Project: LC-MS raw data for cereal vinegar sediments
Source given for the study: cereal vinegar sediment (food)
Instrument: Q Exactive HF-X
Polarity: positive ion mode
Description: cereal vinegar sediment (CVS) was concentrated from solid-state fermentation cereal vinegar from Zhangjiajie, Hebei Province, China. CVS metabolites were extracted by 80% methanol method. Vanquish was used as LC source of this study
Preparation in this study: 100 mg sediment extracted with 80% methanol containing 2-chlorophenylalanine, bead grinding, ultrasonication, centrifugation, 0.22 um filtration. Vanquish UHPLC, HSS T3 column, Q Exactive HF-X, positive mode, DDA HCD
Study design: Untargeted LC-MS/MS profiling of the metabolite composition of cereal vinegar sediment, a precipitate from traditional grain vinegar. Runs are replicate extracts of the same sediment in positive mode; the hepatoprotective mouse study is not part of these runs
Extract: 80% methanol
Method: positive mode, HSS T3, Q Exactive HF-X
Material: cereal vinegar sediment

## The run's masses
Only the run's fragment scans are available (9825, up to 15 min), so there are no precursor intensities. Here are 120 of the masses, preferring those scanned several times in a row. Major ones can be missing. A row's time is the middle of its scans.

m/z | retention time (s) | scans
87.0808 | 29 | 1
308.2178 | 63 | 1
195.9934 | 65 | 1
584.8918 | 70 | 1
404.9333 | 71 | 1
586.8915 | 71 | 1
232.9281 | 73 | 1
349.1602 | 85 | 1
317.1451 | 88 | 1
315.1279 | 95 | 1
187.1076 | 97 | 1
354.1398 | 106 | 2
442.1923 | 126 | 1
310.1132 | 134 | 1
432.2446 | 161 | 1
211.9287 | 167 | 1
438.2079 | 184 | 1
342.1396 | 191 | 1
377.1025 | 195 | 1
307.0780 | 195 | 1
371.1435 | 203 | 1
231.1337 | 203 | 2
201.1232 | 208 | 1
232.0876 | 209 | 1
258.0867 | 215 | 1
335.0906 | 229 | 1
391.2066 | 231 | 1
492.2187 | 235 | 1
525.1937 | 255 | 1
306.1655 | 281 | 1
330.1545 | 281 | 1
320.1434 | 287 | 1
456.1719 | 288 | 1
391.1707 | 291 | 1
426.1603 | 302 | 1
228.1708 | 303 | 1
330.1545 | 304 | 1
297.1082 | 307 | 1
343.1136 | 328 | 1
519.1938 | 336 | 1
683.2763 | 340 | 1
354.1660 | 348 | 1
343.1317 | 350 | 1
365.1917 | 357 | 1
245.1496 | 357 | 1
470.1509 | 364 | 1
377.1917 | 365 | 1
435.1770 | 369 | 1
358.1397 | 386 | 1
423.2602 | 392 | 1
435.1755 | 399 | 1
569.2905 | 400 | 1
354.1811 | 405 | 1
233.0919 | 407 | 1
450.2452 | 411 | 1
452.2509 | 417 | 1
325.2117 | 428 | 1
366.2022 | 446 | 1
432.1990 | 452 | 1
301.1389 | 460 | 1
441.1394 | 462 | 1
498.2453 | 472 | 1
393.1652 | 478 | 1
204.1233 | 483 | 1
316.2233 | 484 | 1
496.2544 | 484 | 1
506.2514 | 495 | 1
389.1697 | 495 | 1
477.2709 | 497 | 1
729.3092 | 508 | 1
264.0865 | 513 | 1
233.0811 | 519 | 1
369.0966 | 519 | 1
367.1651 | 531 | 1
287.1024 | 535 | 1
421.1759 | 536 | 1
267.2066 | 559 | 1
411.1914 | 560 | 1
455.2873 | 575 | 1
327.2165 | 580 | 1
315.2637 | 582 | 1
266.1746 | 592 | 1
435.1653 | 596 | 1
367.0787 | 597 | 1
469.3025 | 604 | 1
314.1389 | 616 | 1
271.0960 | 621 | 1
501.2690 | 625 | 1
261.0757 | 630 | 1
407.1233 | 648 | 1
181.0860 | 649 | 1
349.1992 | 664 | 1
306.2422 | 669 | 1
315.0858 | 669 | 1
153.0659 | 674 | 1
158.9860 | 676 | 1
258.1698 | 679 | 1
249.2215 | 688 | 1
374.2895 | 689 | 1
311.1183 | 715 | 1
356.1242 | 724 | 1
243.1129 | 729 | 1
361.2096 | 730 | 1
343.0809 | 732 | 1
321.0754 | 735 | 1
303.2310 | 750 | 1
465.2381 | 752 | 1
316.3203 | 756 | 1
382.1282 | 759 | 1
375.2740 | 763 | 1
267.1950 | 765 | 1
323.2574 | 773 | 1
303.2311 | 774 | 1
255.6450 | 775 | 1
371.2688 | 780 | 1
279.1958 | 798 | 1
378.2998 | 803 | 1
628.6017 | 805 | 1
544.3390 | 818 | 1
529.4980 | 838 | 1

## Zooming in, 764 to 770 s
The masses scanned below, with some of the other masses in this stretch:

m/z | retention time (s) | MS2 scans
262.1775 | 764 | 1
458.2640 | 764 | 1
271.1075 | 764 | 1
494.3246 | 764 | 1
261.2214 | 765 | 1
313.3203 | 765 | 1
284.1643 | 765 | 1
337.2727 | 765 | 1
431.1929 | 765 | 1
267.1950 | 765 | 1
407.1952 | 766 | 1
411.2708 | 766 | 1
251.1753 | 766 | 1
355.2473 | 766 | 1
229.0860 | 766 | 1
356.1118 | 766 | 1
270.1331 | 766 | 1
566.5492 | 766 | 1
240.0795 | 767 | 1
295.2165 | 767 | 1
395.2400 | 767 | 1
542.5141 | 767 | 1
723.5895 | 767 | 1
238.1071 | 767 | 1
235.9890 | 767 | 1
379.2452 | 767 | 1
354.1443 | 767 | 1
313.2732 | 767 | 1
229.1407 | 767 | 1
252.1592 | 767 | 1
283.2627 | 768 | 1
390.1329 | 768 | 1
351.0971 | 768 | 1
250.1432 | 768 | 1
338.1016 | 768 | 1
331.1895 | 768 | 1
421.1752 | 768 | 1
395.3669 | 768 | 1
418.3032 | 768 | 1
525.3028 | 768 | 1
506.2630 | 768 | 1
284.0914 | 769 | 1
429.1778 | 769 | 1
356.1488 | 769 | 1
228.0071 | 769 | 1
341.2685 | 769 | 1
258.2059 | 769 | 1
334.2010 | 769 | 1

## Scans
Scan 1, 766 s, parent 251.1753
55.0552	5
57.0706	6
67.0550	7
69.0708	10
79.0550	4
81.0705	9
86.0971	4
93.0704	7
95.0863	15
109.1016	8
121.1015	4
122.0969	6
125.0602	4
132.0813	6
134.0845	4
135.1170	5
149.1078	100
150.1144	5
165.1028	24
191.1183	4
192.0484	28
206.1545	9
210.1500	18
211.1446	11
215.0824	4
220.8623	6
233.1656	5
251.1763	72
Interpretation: Ion formula C14H23N2O2+; adduct and structure open.
Fragment ions: m/z 55.0552 C4H7+ loss of C10H16N2O2; m/z 57.0706 C4H9+ loss of C10H14N2O2; m/z 67.0550 C5H7+ loss of C9H16N2O2; m/z 69.0708 C5H9+ loss of C9H14N2O2; m/z 81.0705 C6H9+ loss of C8H14N2O2; m/z 93.0704 C7H9+ loss of C7H14N2O2; m/z 95.0863 C7H11+ loss of C7H12N2O2; m/z 109.1016 C8H13+ loss of C6H10N2O2; m/z 122.0969 C8H12N+ loss of C6H11NO2; m/z 132.0813 C9H10N+ loss of C5H13NO2; m/z 135.1170 C10H15+ loss of C4H8N2O2; m/z 149.1078 C9H13N2+ loss of C5H10O2; m/z 165.1028 C9H13N2O+ loss of C5H10O; m/z 191.1183 C11H15N2O+ loss of C3H8O; m/z 206.1545 C13H20NO+ loss of CH3NO; m/z 210.1500 C12H20NO2+ loss of C2H3N; m/z 211.1446 C11H19N2O2+ loss of C3H4; m/z 233.1656 C14H21N2O+ loss of H2O; m/z 251.1763 precursor

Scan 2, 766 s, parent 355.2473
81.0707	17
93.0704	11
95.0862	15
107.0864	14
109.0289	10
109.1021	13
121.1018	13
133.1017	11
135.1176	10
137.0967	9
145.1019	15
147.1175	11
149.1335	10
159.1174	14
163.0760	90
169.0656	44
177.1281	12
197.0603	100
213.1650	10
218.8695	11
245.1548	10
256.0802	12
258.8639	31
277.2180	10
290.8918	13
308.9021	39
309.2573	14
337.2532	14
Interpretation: C20H35O5+; most likely C20H34O5 as [M+H]+. No structure assigned.
Fragment ions: m/z 81.0707 C6H9+; m/z 93.0704 C7H9+; m/z 95.0862 C7H11+; m/z 107.0864 C8H11+; m/z 109.0289 C6H5O2+; m/z 109.1021 C8H13+; m/z 121.1018 C9H13+; m/z 133.1017 C10H13+; m/z 135.1176 C10H15+; m/z 137.0967 C9H13O+; m/z 145.1019 C11H13+; m/z 147.1175 C11H15+; m/z 149.1335 C11H17+; m/z 159.1174 C12H15+; m/z 163.0760 C10H11O2+; m/z 169.0656 C12H9O+; m/z 177.1281 C12H17O+ loss of C8H18O4; m/z 277.2180 C18H29O2+ loss of C2H6O3
Chance of each structure for C20H34O5 [M+H]+: CC1CCC2(CO)C(C(=O)O)=CCCC2C1(C)CCC(CO)CCO, p=0.07; alprostadil, CCCCCC(O)C=CC1C(O)CC(=O)C1CCCCCCC(=O)O, p=0.04; other, p=0.89

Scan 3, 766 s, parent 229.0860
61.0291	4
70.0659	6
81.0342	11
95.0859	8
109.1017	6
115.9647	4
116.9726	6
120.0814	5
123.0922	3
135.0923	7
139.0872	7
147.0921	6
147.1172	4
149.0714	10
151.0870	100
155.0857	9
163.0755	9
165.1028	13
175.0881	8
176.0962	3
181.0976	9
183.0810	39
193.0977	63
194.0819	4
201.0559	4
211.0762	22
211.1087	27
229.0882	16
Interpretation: Best ion formula, uncertain: C14H13O3+.

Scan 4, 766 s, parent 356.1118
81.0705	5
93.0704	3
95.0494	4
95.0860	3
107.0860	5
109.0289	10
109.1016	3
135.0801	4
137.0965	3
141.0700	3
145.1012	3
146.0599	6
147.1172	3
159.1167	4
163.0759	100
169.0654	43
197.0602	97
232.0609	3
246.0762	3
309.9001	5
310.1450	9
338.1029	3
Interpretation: Tentative formulas, best first: C19H18NO6+ 0.82. Top candidate: [M+H]+ of C19H17NO6. If C19H18NO6+: peaks explained: 197.0602 C13H9O2+, 169.0654 C12H9O+, 163.0759 C10H11O2+, 146.0599 C9H8NO+, 135.0801 C9H11O+, 109.0289 C6H5O2+, 107.0860 C8H11+, 81.0705 C6H9+. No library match.

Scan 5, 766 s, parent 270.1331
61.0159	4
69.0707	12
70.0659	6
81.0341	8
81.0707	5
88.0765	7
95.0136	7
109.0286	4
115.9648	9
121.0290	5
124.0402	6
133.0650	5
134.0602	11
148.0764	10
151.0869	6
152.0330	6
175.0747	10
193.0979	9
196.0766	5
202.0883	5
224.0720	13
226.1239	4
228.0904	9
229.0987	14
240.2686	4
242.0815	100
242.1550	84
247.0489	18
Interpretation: Fragments with one fitting formula: 124.0402 C6H6NO2+, 95.0136 C5H3O2+, 88.0765 C4H10NO+, 81.0341 C5H5O+, 70.0659 C4H8N+, 69.0707 C5H9+. No confident formula. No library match.

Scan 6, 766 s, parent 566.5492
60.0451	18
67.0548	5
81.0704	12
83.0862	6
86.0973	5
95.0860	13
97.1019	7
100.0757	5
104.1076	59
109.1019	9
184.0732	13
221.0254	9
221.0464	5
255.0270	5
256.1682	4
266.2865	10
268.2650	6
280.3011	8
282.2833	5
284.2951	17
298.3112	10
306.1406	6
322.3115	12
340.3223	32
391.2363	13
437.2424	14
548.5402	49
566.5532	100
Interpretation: Probably Cer 36:0;O3, C36H73NO4, as [M+H-H2O]+.
Fragment ions: m/z 60.0451 C2H6NO+; m/z 67.0548 C5H7+; m/z 81.0704 C6H9+; m/z 83.0862 C6H11+; m/z 86.0973 C5H12N+; m/z 95.0860 C7H11+; m/z 97.1019 C7H13+; m/z 100.0757 C5H10NO+; m/z 104.1076 C5H14NO+; m/z 109.1019 C8H13+; m/z 266.2865 C18H36N+; m/z 268.2650 C17H34NO+; m/z 280.3011 C19H38N+; m/z 284.2951 C18H38NO+; m/z 298.3112 C19H40NO+; m/z 322.3115 C21H40NO+; m/z 340.3223 C21H42NO2+; m/z 566.5532 precursor

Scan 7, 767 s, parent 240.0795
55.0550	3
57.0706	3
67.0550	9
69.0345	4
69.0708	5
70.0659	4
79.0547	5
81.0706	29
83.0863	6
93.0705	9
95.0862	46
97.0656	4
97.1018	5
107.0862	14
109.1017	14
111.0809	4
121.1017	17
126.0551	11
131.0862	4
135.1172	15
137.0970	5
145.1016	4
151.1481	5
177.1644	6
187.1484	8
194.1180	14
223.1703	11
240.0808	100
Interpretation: Fragments with one fitting formula: 145.1016 C11H13+, 137.0970 C9H13O+, 135.1172 C10H15+, 131.0862 C10H11+, 121.1017 C9H13+, 111.0809 C7H11O+, 109.1017 C8H13+, 107.0862 C8H11+, 97.1018 C7H13+, 97.0656 C6H9O+, 95.0862 C7H11+, 93.0705 C7H9+, 83.0863 C6H11+, 81.0706 C6H9+, 79.0547 C6H7+, 70.0659 C4H8N+, 69.0708 C5H9+, 67.0550 C5H7+, 57.0706 C4H9+, 55.0550 C4H7+. Tentative formulas, best first: C10H14N3O2S+ 0.09. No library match.

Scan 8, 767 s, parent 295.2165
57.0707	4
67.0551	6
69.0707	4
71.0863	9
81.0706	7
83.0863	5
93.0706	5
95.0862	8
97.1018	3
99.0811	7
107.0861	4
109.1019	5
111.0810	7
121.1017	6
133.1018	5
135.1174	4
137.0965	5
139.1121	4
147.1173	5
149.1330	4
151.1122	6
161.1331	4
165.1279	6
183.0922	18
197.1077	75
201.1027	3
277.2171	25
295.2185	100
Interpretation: Fragments with one fitting formula: 147.1173 C11H15+, 135.1174 C10H15+, 133.1018 C10H13+, 121.1017 C9H13+, 109.1019 C8H13+, 107.0861 C8H11+, 95.0862 C7H11+, 93.0706 C7H9+, 83.0863 C6H11+, 81.0706 C6H9+, 71.0863 C5H11+, 69.0707 C5H9+, 67.0551 C5H7+. No confident formula. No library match.

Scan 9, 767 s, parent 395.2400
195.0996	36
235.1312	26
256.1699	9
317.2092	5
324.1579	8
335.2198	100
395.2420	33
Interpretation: C20H36NaO6+; most likely C20H36O6 as [M+Na]+. No structure assigned. Likely class: Fatty Acyls.
Fragment ions: m/z 195.0996 C9H16NaO3+; m/z 235.1312 C12H20NaO3+ loss of C8H16O3; m/z 317.2092 C18H30NaO3+ loss of C2H6O3; m/z 335.2198 C18H32NaO4+ loss of C2H4O2; m/z 395.2420 precursor
Chance of each structure for C20H36O6 [M+Na]+: CCCCCC(O)C(C=CC(O)CCCCCCCC(=O)O)OC(C)=O (in silico), p=0.07; CCCCCC(OC(C)=O)C(O)C=CC(O)CCCCCCCC(=O)O (in silico), p=0.03; other, p=0.90

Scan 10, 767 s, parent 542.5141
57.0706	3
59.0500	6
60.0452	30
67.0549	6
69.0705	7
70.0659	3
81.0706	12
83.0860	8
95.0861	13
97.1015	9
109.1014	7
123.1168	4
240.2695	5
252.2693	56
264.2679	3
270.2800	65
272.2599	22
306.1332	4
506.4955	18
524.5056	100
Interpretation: C33H68NO4+; most likely C33H67NO4 as [M+H]+. No structure assigned. Likely class: Sphingolipids.
Fragment ions: m/z 59.0500 C3H7O+; m/z 60.0452 C2H6NO+; m/z 67.0549 C5H7+; m/z 69.0705 C5H9+; m/z 81.0706 C6H9+; m/z 83.0860 C6H11+; m/z 95.0861 C7H11+; m/z 97.1015 C7H13+; m/z 109.1014 C8H13+; m/z 240.2695 C16H34N+; m/z 252.2693 C17H34N+; m/z 270.2800 C17H36NO+; m/z 272.2599 C16H34NO2+; m/z 506.4955 C33H64NO2+ loss of 2 H2O; m/z 524.5056 C33H66NO3+ loss of H2O

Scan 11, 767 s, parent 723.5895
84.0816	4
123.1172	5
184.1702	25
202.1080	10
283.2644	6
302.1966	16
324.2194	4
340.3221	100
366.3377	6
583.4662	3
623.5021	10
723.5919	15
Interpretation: Best ion formula, uncertain: C42H79N2O7+.
Fragment ions: m/z 84.0816 C5H10N+; m/z 123.1172 C9H15+; m/z 184.1702 C11H22NO+; m/z 202.1080 C9H16NO4+; m/z 283.2644 C18H35O2+; m/z 302.1966 C15H28NO5+; m/z 340.3221 C21H42NO2+; m/z 366.3377 C23H44NO2+; m/z 623.5021 C36H67N2O6+ loss of C6H12O; m/z 723.5919 precursor

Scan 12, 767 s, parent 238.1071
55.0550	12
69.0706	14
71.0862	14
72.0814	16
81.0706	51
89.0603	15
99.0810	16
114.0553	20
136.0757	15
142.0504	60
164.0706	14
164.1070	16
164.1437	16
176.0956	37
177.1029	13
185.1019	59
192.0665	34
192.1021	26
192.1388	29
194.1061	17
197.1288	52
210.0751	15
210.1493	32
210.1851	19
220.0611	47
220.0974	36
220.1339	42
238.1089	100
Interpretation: Best ion formula, uncertain: C12H16NO4+.
Fragment ions: m/z 55.0550 C4H7+ loss of C8H9NO4; m/z 69.0706 C5H9+ loss of C7H7NO4; m/z 71.0862 C5H11+ loss of C7H5NO4; m/z 72.0814 C4H10N+ loss of C8H6O4; m/z 81.0706 C6H9+ loss of C6H7NO4; m/z 89.0603 C4H9O2+ loss of C8H7NO2; m/z 99.0810 C6H11O+ loss of C6H5NO3; m/z 114.0553 C5H8NO2+ loss of C7H8O2; m/z 136.0757 C8H10NO+ loss of C4H6O3; m/z 142.0504 C6H8NO3+ loss of C6H8O; m/z 164.0706 C9H10NO2+ loss of C3H6O2; m/z 164.1070 C10H14NO+ loss of C2H2O3; m/z 192.0665 C10H10NO3+ loss of C2H6O; m/z 192.1021 C11H14NO2+ loss of CH2O2; m/z 220.0974 C12H14NO3+ loss of H2O; m/z 238.1089 precursor

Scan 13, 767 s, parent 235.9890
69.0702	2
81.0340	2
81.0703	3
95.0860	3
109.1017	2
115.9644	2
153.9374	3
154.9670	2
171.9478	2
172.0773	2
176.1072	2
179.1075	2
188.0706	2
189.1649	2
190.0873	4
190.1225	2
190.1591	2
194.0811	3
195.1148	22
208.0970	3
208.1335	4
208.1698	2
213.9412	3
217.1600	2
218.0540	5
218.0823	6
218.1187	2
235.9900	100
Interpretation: No confident formula. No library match.

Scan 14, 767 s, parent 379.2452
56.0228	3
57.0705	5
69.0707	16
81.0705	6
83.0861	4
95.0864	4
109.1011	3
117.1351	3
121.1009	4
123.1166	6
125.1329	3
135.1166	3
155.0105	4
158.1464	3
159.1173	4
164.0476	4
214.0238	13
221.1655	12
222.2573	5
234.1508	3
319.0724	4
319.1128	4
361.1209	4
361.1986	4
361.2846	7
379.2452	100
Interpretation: Best ion formula, uncertain: C20H36NaO5+. This ion alone may not settle the call.

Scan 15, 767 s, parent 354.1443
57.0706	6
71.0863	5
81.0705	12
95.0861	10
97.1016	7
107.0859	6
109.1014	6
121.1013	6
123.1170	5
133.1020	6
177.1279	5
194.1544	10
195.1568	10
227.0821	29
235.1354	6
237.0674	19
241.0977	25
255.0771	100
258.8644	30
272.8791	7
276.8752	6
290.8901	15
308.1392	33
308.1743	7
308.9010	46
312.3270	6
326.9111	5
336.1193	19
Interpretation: Tentatively CC(=O)c1nc(C(=O)NC(C(=O)O)C(C)C)cc2c1[nH]c1ccccc12 or a related isomer (C19H19N3O4, [M+H]+).
Fragment ions: m/z 57.0706 C4H9+; m/z 71.0863 C5H11+; m/z 81.0705 C6H9+; m/z 95.0861 C7H11+; m/z 97.1016 C7H13+; m/z 107.0859 C8H11+; m/z 109.1014 C8H13+; m/z 121.1013 C9H13+; m/z 123.1170 C9H15+; m/z 133.1020 C10H13+; m/z 227.0821 C13H11N2O2+ loss of C6H9NO2; m/z 237.0674 C14H9N2O2+ loss of C5H11NO2; m/z 241.0977 C14H13N2O2+ loss of C5H7NO2; m/z 255.0771 C14H11N2O3+ loss of C5H9NO
Chance of each structure for C19H19N3O4 [M+H]+: CC(=O)c1nc(C(=O)NC(C(=O)O)C(C)C)cc2c1[nH]c1ccccc12, p=0.29; other, p=0.71

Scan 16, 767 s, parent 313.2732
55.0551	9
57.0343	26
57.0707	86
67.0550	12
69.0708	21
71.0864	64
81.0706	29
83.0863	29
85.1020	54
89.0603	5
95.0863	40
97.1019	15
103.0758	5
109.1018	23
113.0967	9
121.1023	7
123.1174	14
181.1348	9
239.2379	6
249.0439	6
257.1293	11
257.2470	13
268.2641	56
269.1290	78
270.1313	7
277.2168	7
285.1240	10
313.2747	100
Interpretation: Tentatively the lipid MG 16:0 (C19H38O4, [M+H-H2O]+).
Fragment ions: m/z 55.0551 C4H7+; m/z 57.0343 C3H5O+; m/z 57.0707 C4H9+; m/z 67.0550 C5H7+; m/z 69.0708 C5H9+; m/z 71.0864 C5H11+; m/z 81.0706 C6H9+; m/z 83.0863 C6H11+; m/z 85.1020 C6H13+; m/z 95.0863 C7H11+; m/z 97.1019 C7H13+; m/z 103.0758 C5H11O2+; m/z 109.1018 C8H13+; m/z 113.0967 C7H13O+; m/z 121.1023 C9H13+; m/z 123.1174 C9H15+ loss of C10H22O3; m/z 239.2379 C16H31O+ loss of C3H6O2; m/z 313.2747 precursor

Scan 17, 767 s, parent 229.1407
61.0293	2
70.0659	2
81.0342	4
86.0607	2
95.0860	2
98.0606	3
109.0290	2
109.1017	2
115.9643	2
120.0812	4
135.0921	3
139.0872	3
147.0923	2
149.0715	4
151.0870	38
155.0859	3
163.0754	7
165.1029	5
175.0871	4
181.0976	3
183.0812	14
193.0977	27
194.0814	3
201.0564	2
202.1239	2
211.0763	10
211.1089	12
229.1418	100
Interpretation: No confident formula. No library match.

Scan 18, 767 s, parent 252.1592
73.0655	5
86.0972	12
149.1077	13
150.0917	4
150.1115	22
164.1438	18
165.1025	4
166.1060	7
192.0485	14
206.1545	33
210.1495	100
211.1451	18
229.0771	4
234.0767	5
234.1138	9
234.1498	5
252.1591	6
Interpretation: C14H22NO3+; most likely C14H21NO3 as [M+H]+. No structure assigned. Likely class: Carboxylic acids and derivatives.
Fragment ions: m/z 73.0655 C4H9O+ loss of C10H13NO2; m/z 86.0972 C5H12N+ loss of C9H10O3; m/z 164.1438 C11H18N+ loss of C3H4O3; m/z 206.1545 C13H20NO+ loss of CH2O2; m/z 210.1495 C12H20NO2+ loss of C2H2O; m/z 234.1498 C14H20NO2+ loss of H2O; m/z 252.1591 precursor

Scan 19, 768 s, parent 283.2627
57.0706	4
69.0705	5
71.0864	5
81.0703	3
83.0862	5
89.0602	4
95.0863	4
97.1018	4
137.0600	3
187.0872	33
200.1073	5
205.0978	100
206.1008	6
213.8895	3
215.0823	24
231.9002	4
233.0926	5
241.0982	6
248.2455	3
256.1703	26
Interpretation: Best ion formula, uncertain: C18H35O2+. Much of the strong signal is not assigned to this ion.

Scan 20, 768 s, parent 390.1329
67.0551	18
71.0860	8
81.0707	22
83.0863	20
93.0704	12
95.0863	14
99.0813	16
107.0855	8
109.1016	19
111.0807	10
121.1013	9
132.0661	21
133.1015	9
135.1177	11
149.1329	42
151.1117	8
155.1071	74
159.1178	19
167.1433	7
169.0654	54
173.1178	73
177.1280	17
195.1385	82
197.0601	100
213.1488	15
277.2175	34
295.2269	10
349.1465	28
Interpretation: Tentative formulas, best first: C23H20NO5+ 0.54; C15H24N3O7S+ 0.21. If C23H20NO5+: peaks explained: 197.0601 C13H9O2+, 169.0654 C12H9O+, 133.1015 C10H13+, 132.0661 C5H10NO3+, 121.1013 C9H13+, 111.0807 C7H11O+, 107.0855 C8H11+, 99.0813 C6H11O+, 95.0863 C7H11+, 93.0704 C7H9+, 83.0863 C6H11+, 81.0707 C6H9+, 71.0860 C5H11+, 67.0551 C5H7+. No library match.

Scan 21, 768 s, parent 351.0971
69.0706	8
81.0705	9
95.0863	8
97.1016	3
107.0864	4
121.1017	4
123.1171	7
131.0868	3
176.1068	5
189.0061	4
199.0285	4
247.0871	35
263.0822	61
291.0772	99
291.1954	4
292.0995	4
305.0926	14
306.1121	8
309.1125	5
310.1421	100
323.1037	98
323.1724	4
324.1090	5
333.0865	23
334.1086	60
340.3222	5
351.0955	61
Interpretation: Mass differences fit CO to 323.1037, CH2O2 to 305.0926, C2H4O2 to 291.0772. Fragments with one fitting formula: 123.1171 C9H15+, 95.0863 C7H11+, 81.0705 C6H9+, 69.0706 C5H9+. No confident formula. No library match.

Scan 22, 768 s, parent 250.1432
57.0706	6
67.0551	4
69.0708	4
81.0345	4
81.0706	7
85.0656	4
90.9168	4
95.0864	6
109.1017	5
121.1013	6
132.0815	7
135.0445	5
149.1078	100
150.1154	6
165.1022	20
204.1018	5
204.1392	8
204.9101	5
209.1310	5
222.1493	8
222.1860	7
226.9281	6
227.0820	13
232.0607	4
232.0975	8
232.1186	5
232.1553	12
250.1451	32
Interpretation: Fragments with one fitting formula: 132.0815 C9H10N+, 121.1013 C9H13+, 95.0864 C7H11+, 81.0706 C6H9+, 57.0706 C4H9+. No confident formula. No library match.

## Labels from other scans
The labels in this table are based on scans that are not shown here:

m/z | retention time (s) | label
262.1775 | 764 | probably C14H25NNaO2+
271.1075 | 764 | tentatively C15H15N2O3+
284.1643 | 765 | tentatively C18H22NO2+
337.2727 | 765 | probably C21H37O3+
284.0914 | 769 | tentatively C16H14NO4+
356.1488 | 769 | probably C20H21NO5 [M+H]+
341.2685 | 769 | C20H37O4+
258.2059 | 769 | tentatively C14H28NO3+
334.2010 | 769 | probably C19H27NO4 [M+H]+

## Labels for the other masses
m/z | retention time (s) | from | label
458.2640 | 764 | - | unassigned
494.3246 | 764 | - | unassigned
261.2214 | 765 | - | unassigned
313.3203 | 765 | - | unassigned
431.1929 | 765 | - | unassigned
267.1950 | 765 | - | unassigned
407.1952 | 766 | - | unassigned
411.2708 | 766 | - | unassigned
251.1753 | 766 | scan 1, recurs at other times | C14H23N2O2+ (perhaps background, or a peak's tail)
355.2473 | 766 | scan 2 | probably C20H34O5 [M+H]+
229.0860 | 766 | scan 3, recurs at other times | tentatively C14H13O3+ (perhaps background, or a peak's tail)
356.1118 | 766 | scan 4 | unassigned
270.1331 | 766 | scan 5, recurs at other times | unassigned (perhaps background, or a peak's tail)
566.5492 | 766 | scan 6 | likely Cer 36:0;O3, C36H73NO4 [M+H-H2O]+
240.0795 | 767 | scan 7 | unassigned
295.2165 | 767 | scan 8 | unassigned
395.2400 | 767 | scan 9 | probably C20H36O6 [M+Na]+
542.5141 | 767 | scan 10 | probably C33H67NO4 [M+H]+
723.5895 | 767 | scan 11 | tentatively C42H79N2O7+
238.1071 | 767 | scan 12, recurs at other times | tentatively C12H16NO4+ (perhaps background, or a peak's tail)
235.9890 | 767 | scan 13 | unassigned
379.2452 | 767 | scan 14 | tentatively C20H36NaO5+
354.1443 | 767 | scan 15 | tentatively CC(=O)c1nc(C(=O)NC(C(=O)O)C(C)C)cc2c1[nH]c1ccccc12 or an isomer, C19H19N3O4 [M+H]+
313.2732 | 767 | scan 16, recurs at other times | tentatively MG 16:0, C19H38O4 [M+H-H2O]+ (perhaps background, or a peak's tail)
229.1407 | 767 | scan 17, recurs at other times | unassigned (perhaps background, or a peak's tail)
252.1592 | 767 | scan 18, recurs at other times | probably C14H21NO3 [M+H]+ (perhaps background, or a peak's tail)
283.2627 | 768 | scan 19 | tentatively C18H35O2+ (the spectrum may be mixed)
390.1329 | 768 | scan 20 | unassigned
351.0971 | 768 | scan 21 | unassigned
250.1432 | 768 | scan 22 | unassigned
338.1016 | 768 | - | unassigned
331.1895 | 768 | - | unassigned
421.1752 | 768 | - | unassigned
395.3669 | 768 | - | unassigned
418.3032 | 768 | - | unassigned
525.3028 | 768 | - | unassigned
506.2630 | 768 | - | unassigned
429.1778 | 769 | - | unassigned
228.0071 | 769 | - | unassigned